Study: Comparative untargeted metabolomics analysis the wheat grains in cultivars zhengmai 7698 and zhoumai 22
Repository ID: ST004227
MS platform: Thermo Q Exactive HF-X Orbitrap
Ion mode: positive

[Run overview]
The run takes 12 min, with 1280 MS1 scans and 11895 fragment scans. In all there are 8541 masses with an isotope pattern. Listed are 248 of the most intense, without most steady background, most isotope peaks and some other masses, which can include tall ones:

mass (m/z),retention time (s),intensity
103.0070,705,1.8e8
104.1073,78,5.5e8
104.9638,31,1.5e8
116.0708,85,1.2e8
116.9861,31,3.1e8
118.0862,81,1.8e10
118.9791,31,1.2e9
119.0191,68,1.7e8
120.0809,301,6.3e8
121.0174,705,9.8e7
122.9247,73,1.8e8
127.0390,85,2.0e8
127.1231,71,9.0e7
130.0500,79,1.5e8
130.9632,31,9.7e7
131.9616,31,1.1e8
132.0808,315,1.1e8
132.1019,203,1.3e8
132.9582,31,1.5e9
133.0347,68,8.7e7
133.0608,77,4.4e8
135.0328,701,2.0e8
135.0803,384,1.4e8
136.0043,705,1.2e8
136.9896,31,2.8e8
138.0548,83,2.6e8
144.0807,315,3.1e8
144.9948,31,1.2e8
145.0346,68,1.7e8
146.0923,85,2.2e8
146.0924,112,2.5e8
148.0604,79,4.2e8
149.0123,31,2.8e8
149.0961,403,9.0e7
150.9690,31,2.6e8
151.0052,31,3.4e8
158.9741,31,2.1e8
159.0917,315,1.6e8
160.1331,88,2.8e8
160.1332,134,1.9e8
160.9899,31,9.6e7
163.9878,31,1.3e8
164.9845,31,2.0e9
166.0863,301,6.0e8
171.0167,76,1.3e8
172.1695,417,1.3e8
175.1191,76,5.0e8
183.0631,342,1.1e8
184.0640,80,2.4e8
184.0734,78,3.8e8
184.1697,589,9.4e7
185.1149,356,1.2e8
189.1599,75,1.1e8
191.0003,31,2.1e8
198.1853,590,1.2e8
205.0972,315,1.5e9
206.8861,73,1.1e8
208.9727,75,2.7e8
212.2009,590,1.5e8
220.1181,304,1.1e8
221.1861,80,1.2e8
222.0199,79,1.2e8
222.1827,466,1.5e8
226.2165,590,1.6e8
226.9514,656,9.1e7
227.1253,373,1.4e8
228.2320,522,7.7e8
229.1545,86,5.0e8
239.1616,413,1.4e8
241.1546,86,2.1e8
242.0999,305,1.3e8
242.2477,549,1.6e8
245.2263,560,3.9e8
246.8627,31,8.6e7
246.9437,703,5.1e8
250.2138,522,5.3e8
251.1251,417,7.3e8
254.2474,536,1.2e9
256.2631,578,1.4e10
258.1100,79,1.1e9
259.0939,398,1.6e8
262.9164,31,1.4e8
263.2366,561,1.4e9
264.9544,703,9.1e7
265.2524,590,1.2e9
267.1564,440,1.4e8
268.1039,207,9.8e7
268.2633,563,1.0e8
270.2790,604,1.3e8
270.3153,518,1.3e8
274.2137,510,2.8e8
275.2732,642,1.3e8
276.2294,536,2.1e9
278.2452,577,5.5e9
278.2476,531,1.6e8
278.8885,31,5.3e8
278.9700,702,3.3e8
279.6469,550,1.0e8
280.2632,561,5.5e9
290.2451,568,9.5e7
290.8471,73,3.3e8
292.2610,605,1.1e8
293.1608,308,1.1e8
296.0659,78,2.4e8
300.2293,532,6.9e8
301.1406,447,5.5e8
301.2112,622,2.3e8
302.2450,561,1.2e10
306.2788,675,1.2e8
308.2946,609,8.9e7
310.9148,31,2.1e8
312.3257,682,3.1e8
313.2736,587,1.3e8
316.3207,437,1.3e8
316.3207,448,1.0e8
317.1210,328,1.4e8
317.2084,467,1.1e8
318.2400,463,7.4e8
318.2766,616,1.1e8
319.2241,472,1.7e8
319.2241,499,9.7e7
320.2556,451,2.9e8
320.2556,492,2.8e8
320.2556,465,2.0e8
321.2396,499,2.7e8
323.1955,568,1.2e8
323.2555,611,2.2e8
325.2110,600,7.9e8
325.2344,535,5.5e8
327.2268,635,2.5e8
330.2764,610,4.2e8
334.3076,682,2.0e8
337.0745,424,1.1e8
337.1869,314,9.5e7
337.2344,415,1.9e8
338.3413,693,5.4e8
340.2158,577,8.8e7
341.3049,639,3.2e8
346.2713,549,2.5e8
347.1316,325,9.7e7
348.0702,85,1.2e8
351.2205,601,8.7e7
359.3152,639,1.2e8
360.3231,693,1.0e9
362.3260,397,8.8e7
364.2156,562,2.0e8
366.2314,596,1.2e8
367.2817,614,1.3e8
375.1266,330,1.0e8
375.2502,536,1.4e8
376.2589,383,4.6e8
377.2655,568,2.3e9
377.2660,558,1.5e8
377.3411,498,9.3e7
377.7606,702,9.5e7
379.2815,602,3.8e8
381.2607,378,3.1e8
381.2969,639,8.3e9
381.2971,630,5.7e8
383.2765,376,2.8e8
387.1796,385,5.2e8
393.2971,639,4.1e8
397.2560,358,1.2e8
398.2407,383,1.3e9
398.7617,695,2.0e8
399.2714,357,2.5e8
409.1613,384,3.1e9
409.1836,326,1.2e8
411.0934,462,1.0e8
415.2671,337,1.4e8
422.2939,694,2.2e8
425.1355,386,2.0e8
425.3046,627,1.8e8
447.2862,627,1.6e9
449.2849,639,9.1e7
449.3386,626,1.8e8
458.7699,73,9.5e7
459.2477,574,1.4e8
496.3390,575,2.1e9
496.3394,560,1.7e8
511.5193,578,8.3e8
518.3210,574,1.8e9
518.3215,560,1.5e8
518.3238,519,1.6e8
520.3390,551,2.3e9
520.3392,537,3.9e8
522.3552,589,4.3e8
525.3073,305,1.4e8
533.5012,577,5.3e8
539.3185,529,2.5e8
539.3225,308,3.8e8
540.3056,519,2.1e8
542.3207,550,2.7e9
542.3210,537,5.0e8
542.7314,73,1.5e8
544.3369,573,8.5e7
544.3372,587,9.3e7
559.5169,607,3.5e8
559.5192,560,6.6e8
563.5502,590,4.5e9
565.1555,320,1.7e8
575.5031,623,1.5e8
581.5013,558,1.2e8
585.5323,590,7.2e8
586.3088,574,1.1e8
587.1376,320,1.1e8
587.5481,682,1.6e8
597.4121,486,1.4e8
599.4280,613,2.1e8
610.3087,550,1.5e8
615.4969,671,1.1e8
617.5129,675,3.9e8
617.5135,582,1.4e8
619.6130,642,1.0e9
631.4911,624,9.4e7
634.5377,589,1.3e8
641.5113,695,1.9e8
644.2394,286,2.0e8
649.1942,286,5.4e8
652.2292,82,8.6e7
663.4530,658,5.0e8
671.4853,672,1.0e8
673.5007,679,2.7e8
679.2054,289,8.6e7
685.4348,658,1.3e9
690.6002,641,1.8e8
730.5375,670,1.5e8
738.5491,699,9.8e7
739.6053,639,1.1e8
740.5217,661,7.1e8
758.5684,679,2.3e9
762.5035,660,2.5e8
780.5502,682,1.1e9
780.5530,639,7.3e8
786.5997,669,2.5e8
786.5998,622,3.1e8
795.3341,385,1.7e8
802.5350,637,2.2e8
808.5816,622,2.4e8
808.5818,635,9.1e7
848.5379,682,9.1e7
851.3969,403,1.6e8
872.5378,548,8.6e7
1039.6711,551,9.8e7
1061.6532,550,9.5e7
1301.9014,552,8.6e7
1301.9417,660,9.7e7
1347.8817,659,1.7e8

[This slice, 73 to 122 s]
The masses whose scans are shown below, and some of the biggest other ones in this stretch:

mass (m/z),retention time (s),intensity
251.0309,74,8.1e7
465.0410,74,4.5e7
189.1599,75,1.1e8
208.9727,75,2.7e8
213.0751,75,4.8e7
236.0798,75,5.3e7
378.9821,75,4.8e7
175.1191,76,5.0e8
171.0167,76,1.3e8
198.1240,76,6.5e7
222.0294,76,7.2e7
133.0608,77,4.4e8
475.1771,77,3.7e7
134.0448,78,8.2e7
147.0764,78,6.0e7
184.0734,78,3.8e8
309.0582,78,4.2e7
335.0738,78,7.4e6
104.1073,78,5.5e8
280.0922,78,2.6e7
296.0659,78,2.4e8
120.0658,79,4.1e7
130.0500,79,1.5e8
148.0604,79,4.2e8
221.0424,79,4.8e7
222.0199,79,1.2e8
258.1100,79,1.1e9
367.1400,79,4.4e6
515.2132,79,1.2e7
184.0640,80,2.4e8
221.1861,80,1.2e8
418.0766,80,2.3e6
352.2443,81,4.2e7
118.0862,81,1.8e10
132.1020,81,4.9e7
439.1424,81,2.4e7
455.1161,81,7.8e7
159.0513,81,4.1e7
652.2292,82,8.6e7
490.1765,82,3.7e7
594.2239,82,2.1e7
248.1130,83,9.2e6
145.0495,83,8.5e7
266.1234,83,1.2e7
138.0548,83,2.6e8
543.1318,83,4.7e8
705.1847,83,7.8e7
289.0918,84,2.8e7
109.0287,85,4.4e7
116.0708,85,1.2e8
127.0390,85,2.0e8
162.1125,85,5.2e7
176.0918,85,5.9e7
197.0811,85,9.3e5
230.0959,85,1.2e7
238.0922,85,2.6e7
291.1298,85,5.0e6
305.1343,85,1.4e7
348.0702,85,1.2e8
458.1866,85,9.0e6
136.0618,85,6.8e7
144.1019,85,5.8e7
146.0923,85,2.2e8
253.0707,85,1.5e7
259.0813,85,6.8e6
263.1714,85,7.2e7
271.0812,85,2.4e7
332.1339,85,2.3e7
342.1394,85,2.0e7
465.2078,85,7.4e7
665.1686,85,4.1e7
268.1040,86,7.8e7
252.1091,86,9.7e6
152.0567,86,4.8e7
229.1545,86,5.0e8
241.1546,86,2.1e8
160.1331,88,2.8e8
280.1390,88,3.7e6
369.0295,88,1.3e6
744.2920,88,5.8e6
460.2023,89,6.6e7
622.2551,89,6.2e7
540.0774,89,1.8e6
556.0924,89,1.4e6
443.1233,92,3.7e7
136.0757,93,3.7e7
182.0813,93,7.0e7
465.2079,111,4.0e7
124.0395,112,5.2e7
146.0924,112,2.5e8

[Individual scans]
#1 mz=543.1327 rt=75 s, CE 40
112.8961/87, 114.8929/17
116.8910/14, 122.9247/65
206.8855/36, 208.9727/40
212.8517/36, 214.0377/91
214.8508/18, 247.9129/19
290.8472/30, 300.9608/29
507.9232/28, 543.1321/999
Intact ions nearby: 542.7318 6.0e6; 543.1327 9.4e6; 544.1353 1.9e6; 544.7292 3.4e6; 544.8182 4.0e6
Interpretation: Best ion formula, uncertain: C21H28NaO15+. This scan alone may not settle the call.

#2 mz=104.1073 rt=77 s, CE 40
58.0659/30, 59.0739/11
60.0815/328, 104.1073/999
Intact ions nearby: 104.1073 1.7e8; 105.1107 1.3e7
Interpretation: The ion is C5H14NO+. Class: Organonitrogen compounds. Possibly formed in the source.

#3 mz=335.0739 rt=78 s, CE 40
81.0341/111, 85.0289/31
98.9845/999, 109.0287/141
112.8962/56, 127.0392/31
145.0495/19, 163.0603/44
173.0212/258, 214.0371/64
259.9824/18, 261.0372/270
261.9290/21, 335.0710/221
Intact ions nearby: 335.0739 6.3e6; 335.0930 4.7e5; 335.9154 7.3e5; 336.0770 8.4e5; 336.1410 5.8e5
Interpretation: C9H20O11P+; most likely C9H19O11P as [M+H]+. No structure assigned. Class: Glycerophospholipids.
Structure candidates for C9H19O11P [M+H]+, most likely first: Glycerylphosphoinositol, O=P(O)(OCC(O)CO)OC1C(O)C(O)C(O)C(O)C1O: 39%; O=P(O)(OCC(O)CO)OC1OC(CO)C(O)C(O)C1O: 4%; O=P(O)(OC(CO)CO)OC1C(O)C(O)C(O)C(O)C1O (in silico): 3%; other: 54%

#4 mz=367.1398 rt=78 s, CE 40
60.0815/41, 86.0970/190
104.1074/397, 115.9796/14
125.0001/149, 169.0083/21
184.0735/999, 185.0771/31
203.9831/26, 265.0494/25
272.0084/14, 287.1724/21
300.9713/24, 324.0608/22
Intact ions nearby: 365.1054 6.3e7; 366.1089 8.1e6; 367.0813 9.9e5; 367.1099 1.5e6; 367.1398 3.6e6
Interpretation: Best ion formula, uncertain: C10H29N2O8P2+. This ion alone may not settle the call.

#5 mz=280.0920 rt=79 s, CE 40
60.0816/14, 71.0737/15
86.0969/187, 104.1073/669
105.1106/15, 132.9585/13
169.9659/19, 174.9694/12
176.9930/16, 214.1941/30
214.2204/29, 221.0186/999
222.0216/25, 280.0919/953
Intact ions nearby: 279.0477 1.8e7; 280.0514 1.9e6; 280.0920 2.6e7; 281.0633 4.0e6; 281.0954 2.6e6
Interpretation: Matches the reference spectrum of Glycero-3-phosphocholine. Formula C8H20NO6P, ion [M+Na]+, structure C[N+](C)(C)CCOP(=O)([O-])OCC(O)CO.

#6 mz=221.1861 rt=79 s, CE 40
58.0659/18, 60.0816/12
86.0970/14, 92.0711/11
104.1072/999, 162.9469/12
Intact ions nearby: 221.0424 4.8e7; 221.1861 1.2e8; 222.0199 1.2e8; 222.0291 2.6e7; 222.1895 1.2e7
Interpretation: The ion is best explained as C10H25N2O3+.

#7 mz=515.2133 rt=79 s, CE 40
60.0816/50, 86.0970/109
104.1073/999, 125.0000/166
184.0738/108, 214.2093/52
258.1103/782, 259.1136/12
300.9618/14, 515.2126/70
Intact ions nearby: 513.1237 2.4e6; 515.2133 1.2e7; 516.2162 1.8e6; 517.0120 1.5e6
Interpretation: Comes out with scan 5, and together they fit one molecule, C8H20NO6P, as [M+Na]+ there and [2M+H]+ here. That would make the ion C16H41N2O12P2+.

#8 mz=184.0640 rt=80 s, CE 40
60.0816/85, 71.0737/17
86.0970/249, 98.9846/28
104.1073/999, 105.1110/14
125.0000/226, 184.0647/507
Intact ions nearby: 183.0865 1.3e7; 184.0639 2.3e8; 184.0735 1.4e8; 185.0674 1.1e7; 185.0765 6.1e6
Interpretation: The ion is C5H14NO4S+. Class: Organic sulfuric acids and derivatives.

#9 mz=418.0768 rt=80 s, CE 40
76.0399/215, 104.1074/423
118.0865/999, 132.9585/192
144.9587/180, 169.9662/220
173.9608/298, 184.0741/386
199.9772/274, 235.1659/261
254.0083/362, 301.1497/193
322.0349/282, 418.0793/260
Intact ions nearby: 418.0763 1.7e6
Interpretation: By mass alone: 118.0865 C5H12NO2+, 104.1074 C5H14NO+, 76.0399 C2H6NO2+. Commonly read as 104.1074 (choline), though other structures fit. No formula scored well. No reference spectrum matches.

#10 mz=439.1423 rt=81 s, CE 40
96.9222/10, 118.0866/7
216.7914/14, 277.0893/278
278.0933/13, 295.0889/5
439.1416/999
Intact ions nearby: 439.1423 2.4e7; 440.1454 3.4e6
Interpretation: C15H28NaO13+; most likely C15H28O13 as [M+Na]+. No structure assigned. Class: Glycerolipids.

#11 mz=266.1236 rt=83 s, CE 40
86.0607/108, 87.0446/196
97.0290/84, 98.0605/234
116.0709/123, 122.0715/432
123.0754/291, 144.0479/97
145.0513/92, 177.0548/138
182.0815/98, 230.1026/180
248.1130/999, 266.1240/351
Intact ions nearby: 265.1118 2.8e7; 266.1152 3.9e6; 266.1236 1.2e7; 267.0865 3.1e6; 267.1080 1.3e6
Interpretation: Mass differences fit H2O to 248.1130, 2 H2O to 230.1026, C6H12O6 to 86.0607. Tentatively 1-[(3-carboxypropyl)amino]-1-deoxy-fructofuranose, O=C(O)CCCNCC1(O)OC(CO)C(O)C1O or a related isomer (C10H19NO7, [M+H]+). Class: Carboxylic acids and derivatives.
Structure candidates for C10H19NO7 [M+H]+, most likely first: 1-[(3-carboxypropyl)amino]-1-deoxy-fructofuranose, O=C(O)CCCNCC1(O)OC(CO)C(O)C1O: 37%; O=C(O)CCCNCC1(O)OCC(O)C(O)C1O: 3%; other: 60%

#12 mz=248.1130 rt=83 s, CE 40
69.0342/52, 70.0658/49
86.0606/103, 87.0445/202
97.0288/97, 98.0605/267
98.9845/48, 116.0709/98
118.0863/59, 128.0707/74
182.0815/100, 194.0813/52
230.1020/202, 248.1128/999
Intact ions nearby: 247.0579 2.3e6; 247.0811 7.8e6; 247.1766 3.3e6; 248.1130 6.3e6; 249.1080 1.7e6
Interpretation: Appears at about the same time as scan 11, and the two masses fit one molecule, C10H19NO7, as [M+H]+ there and [M+H-H2O]+ here. So this ion is probably C10H18NO6+.

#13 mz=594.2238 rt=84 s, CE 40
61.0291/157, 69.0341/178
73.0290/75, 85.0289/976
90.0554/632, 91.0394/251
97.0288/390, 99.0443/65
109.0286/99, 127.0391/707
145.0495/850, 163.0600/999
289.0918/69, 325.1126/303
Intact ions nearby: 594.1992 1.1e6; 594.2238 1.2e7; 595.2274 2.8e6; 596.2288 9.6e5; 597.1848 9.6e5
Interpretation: The ion is C21H40NO18+.

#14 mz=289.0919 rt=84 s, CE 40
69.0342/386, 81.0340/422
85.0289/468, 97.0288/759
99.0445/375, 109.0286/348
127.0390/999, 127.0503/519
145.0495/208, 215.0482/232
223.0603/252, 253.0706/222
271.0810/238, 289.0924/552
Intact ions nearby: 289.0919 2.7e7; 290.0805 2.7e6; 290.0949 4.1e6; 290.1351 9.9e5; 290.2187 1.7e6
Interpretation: The ion is C12H17O8+.

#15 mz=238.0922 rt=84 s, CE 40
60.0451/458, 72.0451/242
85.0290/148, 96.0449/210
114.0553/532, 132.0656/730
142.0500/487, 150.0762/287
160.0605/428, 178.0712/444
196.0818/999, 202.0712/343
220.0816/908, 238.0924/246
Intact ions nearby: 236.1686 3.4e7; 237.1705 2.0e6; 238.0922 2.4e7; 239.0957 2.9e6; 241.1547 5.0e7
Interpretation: C8H16NO7+; most likely C8H15NO7 as [M+H]+. No structure assigned. Class: Carboxylic acids and derivatives.
Structure candidates for C8H15NO7 [M+H]+, most likely first: N-acetyl-glucosaminic acid, CC(=O)NC(C(=O)O)C(O)C(O)C(O)CO: 27%; CC(=O)OC(C(N)C(=O)O)C(O)C(O)CO (in silico): 4%; CC(=O)OC(C(O)CO)C(O)C(N)C(=O)O (in silico): 4%; other: 65%

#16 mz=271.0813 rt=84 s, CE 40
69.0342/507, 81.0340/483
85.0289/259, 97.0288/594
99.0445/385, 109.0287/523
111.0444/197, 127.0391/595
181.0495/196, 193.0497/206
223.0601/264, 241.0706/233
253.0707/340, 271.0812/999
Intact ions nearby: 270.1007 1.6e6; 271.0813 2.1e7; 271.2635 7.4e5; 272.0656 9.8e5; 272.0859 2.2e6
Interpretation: Appears at about the same time as scan 14, and together they fit one molecule, C12H16O8, as [M+H]+ there and [M+H-H2O]+ here. The ion is then C12H15O7+.

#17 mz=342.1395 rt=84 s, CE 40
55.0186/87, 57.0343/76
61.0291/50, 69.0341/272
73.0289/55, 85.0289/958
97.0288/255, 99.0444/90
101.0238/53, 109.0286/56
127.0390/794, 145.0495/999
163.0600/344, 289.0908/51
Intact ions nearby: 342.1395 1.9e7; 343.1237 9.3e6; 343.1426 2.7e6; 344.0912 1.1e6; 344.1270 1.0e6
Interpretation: C12H24NO10+; most likely C12H20O10 as [M+NH4]+. No structure assigned.
Structure candidates for C12H20O10 [M+NH4]+, most likely first: bis-fructose 2',1:2,1'-dianhydride, OCC1OC2(COC3(CO2)OC(CO)C(O)C3O)C(O)C1O: 11%; OCC1OC(O)C(O)C(O)C1OC1OC2COC(C2O)C1O: 10%; OCC1OC2OCC3(OCC(O)C(O)C3O)OC2C(O)C1O: 10%; OCC1OC2OC3C(OC(CO)C(O)C3O)OC2C(O)C1O: 10%; OCC1OC2OCC3(OC(CO)C(O)C3O)OC2C(O)C1O: 9%; other: 50%

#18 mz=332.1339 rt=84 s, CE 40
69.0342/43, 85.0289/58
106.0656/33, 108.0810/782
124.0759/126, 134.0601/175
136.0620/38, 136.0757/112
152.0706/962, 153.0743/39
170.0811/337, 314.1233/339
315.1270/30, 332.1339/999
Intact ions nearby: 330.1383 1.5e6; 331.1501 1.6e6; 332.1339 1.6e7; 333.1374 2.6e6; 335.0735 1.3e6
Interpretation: The ion is C14H22NO8+. Class: Pyridines and derivatives.

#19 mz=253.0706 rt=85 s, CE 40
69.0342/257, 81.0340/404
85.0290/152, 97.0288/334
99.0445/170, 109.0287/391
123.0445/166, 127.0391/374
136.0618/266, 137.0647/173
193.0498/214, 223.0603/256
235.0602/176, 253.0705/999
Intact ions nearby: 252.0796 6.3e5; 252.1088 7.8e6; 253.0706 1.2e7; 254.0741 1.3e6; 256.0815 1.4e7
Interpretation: Elutes with scan 14, and the two masses fit one molecule, C12H16O8, as [M+H]+ there and [M+H-2H2O]+ here. So this ion is probably C12H13O6+.

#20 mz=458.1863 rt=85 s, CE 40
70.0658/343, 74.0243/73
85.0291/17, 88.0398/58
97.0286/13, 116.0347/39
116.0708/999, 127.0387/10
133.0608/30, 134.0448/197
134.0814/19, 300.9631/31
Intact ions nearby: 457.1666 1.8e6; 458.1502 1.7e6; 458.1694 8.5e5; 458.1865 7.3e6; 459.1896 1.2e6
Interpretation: The ion is C17H32NO13+.

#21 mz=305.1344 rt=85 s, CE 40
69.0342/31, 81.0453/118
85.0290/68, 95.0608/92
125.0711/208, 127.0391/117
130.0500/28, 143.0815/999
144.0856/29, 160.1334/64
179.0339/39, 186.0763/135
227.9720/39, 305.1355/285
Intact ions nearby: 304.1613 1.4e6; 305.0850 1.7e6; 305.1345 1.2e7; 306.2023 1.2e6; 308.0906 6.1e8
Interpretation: C12H21N2O7+; most likely C12H20N2O7 as [M+H]+. No structure assigned.

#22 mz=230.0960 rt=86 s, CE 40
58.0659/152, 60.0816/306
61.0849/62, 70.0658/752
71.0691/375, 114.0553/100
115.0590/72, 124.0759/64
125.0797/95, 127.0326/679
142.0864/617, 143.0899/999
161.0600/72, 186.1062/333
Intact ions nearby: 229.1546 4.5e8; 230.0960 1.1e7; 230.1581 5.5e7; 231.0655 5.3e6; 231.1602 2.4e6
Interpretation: The ion is C9H16N3O2S+. Class: Carboxylic acids and derivatives.

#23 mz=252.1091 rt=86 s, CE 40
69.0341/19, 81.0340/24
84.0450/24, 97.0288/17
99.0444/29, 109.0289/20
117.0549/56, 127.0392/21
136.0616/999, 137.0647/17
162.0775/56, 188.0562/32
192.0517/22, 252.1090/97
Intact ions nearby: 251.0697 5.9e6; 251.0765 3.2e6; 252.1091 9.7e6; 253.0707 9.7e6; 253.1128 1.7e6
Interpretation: [M+H]+ of Deoxyadenosine (C10H13N5O3); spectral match. Nc1ncnc2c1ncn2C1CC(O)C(CO)O1 Ambiguous: cordycepin (Nc1ncnc2c1ncn2C1OC(CO)CC1O) fits too.

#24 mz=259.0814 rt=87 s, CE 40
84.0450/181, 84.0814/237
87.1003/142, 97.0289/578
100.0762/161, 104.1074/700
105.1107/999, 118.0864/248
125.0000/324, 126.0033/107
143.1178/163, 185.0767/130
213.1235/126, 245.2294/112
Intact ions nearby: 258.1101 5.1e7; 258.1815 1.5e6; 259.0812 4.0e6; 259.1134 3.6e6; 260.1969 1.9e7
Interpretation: Mass differences fit C6H10O5 to 97.0289. By mass alone: 100.0762 C5H10NO+, 97.0289 C5H5O2+, 84.0814 C5H10N+, 84.0450 C4H6NO+. Commonly read as 84.0814 (lysine or pipecolate immonium), 84.0450 (glutamate or glutamine fragment), though other structures fit. No formula scored well. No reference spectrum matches. The spectrum may be mixed.

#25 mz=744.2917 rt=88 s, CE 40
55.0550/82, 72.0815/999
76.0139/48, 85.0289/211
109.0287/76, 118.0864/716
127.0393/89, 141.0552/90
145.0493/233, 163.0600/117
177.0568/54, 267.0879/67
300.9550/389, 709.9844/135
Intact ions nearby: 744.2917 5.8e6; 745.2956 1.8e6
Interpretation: Level 4: C30H50NO20+.

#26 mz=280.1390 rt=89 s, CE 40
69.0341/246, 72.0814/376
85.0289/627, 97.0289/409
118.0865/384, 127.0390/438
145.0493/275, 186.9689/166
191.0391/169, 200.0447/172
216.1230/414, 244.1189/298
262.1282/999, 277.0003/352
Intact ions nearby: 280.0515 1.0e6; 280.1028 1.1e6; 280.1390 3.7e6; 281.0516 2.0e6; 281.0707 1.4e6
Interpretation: The ion is C11H22NO7+.
Structure candidates for C11H21NO7 [M+H]+, most likely first: N-(1-deoxy-fructopyranos-1-yl)-valine betaine, CC(C)C(NCC1(O)OCC(O)C(O)C1O)C(=O)O: 15%; CC(C)C(N)C(=O)OCC1OC(O)C(O)C(O)C1O: 10%; N-(1-Deoxy-1-fructosyl)valine, CC(C)C(NCC1(O)OC(CO)C(O)C1O)C(=O)O: 6%; other: 69%

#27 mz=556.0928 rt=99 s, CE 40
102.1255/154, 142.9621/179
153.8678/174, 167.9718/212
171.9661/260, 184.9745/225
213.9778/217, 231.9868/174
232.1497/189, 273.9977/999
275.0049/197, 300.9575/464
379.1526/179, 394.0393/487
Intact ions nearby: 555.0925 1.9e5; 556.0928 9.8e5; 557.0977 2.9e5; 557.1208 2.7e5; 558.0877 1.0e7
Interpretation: Mass differences fit C6H10O5 to 394.0393, C12H20O10 to 231.9868. No formula scored well. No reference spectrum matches.

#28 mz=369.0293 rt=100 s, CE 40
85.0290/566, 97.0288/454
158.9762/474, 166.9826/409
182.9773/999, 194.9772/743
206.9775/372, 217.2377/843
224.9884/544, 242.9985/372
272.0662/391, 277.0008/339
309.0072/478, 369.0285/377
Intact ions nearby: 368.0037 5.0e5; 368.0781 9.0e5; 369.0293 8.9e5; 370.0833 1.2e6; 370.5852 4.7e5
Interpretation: Mass differences fit C6H10O5 to 206.9775. By mass alone: 97.0288 C5H5O2+, 85.0290 C4H5O2+. No formula scored well. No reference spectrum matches. The spectrum may be mixed.

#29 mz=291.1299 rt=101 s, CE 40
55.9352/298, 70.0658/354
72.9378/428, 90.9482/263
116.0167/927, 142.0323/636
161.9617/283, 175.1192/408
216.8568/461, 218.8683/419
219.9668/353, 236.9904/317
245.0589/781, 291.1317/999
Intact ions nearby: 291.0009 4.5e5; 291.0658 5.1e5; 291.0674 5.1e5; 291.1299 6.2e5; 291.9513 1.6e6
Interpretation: Best ion formula, uncertain: C10H19N4O6+. This spectrum alone may not be enough to confirm it. Much of the strong signal is not assigned to this ion. The spectrum may be mixed.

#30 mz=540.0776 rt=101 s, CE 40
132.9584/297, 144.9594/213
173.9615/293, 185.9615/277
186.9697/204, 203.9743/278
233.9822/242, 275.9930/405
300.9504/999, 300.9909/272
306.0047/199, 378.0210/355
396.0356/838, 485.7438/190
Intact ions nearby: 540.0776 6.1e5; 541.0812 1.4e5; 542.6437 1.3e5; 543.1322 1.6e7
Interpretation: Reads as inorganic or metal-containing ion.

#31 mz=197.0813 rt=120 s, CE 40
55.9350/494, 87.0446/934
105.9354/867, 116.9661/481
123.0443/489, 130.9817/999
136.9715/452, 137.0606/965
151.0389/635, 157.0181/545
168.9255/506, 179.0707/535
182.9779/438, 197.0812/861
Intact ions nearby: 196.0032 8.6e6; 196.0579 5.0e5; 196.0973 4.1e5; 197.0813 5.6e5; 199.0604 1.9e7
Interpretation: Mass differences fit H2O to 179.0707, C2H6O to 151.0389, C2H4O2 to 137.0606. Best ion formula, uncertain: C10H13O4+. The spectrum may be mixed.

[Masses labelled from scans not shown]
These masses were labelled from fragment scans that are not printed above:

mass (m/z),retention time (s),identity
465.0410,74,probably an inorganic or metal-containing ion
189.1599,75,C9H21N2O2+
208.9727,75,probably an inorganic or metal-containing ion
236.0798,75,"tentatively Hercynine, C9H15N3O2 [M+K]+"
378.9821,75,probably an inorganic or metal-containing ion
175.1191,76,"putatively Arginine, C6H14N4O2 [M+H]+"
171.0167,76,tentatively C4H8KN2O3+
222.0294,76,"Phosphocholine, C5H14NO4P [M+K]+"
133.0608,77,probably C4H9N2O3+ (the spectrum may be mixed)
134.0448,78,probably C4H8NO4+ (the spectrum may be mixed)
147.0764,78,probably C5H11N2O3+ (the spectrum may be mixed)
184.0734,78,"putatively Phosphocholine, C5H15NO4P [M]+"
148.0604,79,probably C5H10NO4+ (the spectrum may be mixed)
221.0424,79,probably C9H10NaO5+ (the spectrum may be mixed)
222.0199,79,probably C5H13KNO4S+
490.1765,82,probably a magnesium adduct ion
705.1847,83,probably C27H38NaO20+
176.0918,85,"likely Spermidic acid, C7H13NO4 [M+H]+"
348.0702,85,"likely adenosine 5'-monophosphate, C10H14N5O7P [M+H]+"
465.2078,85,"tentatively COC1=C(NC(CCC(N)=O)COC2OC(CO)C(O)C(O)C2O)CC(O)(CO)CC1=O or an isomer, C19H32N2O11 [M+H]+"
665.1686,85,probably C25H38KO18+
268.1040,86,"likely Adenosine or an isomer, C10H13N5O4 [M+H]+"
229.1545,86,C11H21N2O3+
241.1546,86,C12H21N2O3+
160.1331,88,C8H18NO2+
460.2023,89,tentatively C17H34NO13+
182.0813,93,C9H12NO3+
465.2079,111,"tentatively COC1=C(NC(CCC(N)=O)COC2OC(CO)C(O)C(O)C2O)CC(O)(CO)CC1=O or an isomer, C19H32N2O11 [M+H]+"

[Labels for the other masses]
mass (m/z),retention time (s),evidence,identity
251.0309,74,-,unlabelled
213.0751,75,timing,probably [M+K]+ of the molecule that gives 175.1191 (putatively Arginine)
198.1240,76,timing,probably [M+H]+ of the molecule that gives 236.0798 (tentatively Hercynine)
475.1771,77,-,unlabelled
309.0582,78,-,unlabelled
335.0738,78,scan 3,probably C9H19O11P [M+H]+
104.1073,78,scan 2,C5H14NO+
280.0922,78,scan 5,"putatively Glycero-3-phosphocholine, C8H20NO6P [M+Na]+"
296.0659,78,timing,probably [M+K]+ of the molecule that gives 280.0922 (putatively Glycero-3-phosphocholine)
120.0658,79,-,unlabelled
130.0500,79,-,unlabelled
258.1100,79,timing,probably [M+H]+ of the molecule that gives 280.0922 (putatively Glycero-3-phosphocholine)
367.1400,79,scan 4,tentatively C10H29N2O8P2+
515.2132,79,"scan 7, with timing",probably [2M+H]+ of the molecule that gives 280.0922 (putatively Glycero-3-phosphocholine)
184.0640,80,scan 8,C5H14NO4S+
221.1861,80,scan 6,C10H25N2O3+
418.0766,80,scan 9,unlabelled
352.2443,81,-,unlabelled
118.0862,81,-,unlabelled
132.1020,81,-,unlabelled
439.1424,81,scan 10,probably C15H28O13 [M+Na]+
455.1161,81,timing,probably [M+K]+ of the molecule that gives 439.1424 (C15H28O13)
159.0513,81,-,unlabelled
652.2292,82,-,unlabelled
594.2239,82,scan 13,C21H40NO18+
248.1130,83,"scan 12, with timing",probably [M+H-H2O]+ of the molecule that gives 266.1234 (C10H19NO7)
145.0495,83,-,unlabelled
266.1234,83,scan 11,"tentatively 1-[(3-carboxypropyl)amino]-1-deoxy-fructofuranose or an isomer, C10H19NO7 [M+H]+"
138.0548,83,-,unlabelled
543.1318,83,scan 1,tentatively C21H28NaO15+
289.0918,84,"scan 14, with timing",probably [M+H-2H2O]+ of the molecule that gives 342.1394 (C12H20O10)
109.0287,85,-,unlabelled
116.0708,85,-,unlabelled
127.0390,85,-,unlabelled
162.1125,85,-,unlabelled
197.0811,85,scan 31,tentatively C10H13O4+ (the spectrum may be mixed)
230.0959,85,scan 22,C9H16N3O2S+
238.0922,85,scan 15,probably C8H15NO7 [M+H]+
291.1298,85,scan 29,tentatively C10H19N4O6+ (the spectrum may be mixed)
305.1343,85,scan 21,probably C12H20N2O7 [M+H]+
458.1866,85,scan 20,C17H32NO13+
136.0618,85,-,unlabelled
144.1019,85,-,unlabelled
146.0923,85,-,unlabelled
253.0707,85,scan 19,C12H13O6+
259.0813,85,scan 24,unlabelled
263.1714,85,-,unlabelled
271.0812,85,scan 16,C12H15O7+
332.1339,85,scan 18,C14H22NO8+
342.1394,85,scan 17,probably C12H20O10 [M+NH4]+
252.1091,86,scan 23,"putatively Deoxyadenosine or an isomer, C10H13N5O3 [M+H]+"
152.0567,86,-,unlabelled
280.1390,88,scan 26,C11H22NO7+
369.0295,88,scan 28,unlabelled
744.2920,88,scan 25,C30H50NO20+
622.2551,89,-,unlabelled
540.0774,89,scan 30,probably an inorganic or metal-containing ion
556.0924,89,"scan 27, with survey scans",probably an isotope peak of 554.0936
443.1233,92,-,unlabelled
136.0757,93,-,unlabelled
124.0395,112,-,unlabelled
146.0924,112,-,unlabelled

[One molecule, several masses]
- At 75 s, 2 masses probably come from one molecule, tentatively Hercynine (C9H15N3O2): 236.0798 [M+K]+ and 198.1240 [M+H]+.
- At 76 s, 2 masses probably come from one molecule, putatively Arginine (C6H14N4O2): 175.1191 [M+H]+ and 213.0751 [M+K]+.
- At 78 s, 4 masses probably come from one molecule, putatively Glycero-3-phosphocholine (C8H20NO6P): 280.0922 [M+Na]+, 258.1100 [M+H]+, 296.0659 [M+K]+ and 515.2132 [2M+H]+.
- At 81 s, 2 masses probably come from one molecule, C15H28O13: 439.1424 [M+Na]+ and 455.1161 [M+K]+.
- At 83 s, 2 masses probably come from one molecule, tentatively 1-[(3-carboxypropyl)amino]-1-deoxy-fructofuranose or an isomer (C10H19NO7): 266.1234 [M+H]+ and 248.1130 [M+H-H2O]+.
- At 85 s, 2 masses probably come from one molecule, C12H20O10: 342.1394 [M+NH4]+ and 289.0918 [M+H-2H2O]+.